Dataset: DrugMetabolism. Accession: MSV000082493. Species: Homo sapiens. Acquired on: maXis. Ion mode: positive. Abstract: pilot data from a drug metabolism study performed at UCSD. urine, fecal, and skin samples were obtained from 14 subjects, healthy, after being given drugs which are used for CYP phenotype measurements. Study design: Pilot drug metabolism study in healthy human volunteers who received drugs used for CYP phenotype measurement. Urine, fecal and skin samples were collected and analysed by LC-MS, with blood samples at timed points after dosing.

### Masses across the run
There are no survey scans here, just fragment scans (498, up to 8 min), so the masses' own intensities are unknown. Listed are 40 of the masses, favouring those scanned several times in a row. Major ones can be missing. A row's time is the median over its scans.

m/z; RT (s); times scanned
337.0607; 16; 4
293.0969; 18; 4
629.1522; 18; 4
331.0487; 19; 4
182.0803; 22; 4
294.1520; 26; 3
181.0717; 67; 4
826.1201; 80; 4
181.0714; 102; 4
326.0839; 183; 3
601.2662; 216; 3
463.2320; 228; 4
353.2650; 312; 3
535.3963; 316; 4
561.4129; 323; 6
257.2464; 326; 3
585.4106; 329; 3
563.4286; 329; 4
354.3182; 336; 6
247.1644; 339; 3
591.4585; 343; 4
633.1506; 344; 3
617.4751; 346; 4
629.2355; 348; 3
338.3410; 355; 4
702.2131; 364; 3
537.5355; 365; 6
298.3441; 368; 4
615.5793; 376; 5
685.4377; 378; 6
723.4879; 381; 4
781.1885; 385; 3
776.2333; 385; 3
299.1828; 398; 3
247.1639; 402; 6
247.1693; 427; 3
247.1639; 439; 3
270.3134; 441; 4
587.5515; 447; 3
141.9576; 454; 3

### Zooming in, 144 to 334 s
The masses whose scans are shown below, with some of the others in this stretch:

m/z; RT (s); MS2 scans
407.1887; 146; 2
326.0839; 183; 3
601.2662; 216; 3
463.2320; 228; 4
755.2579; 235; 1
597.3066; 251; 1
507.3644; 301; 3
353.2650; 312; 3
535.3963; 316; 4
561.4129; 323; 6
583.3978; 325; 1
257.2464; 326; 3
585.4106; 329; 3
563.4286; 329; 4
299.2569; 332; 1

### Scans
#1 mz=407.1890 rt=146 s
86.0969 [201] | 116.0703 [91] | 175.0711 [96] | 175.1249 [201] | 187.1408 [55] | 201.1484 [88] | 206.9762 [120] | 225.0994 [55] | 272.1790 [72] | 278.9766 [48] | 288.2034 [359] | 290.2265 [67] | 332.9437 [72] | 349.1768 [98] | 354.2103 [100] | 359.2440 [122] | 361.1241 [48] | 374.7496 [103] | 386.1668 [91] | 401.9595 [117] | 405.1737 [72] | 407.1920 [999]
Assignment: Low-mass fragments fit 116.0703 C5H10NO2+, 86.0969 C5H12N+. Commonly read as 86.0969 (leucine or isoleucine immonium), though other structures fit. No formula scored well. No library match.

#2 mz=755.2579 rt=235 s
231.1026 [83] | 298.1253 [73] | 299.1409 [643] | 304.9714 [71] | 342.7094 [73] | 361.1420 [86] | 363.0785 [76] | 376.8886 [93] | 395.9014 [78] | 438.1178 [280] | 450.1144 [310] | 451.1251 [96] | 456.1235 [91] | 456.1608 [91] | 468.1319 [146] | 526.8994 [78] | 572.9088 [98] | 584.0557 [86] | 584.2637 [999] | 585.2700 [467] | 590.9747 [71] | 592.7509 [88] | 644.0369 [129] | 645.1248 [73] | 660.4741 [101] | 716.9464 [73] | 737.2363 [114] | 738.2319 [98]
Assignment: Ranked ion formulas (unconfirmed): C39H39N4O12+ 0.09. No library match.

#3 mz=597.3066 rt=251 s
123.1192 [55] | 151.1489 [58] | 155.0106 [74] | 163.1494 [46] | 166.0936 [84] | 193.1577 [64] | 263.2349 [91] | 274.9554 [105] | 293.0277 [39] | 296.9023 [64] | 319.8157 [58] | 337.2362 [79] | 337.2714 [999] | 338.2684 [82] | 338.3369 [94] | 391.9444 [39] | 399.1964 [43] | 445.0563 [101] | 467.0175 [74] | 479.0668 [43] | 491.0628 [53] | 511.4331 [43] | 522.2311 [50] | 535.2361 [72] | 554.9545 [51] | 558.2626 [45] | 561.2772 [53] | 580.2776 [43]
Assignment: A weak lead: LPI 18:2, C27H49O12P, [M+H]+. A better scan would help confirm this.
Assigned peaks: m/z 151.1489 C11H19+; m/z 193.1577 C13H21O+; m/z 263.2349 C18H31O+; m/z 337.2362 C20H33O4+; m/z 337.2714 C21H37O3+; m/z 399.1964 C20H31O8+; m/z 561.2772 C27H46O10P+ (loss of 2 H2O)

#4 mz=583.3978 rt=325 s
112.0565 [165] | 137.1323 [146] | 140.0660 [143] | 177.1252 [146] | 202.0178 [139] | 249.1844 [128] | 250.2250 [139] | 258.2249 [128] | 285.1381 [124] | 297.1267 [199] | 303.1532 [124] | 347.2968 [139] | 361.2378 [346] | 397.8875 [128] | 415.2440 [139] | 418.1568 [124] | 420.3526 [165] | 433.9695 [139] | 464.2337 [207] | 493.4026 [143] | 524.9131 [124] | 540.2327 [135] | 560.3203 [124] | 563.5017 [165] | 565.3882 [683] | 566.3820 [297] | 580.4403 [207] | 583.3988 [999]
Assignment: Tentative composition C34H56NaO6+. Another ion of the same compound would help confirm this.

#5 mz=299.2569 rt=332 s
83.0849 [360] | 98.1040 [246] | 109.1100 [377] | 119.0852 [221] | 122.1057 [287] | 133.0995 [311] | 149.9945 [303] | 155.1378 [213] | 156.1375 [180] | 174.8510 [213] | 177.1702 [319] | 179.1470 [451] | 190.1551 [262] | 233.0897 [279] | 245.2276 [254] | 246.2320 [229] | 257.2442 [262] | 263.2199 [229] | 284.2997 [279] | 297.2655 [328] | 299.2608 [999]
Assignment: Tentative composition C18H35O3+. Another ion of the same compound would help confirm this.

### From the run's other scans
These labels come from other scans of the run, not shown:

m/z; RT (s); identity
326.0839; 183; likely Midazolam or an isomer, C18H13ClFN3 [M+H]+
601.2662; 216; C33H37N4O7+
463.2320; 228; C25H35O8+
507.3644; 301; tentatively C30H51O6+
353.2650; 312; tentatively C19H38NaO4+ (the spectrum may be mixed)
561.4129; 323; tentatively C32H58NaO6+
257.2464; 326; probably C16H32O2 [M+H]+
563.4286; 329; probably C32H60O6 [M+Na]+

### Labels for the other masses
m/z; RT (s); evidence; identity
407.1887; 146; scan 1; unlabelled
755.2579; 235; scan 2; unlabelled
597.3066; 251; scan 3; tentatively LPI 18:2, C27H49O12P [M+H]+
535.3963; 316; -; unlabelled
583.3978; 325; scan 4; tentatively C34H56NaO6+
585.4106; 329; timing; probably [M+2Na-H]+ of the molecule that gives 563.4286 (C32H60O6)
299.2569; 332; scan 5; tentatively C18H35O3+

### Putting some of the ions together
- At 329 s, 2 masses probably come from one molecule, C32H60O6: 563.4286 [M+Na]+ and 585.4106 [M+2Na-H]+.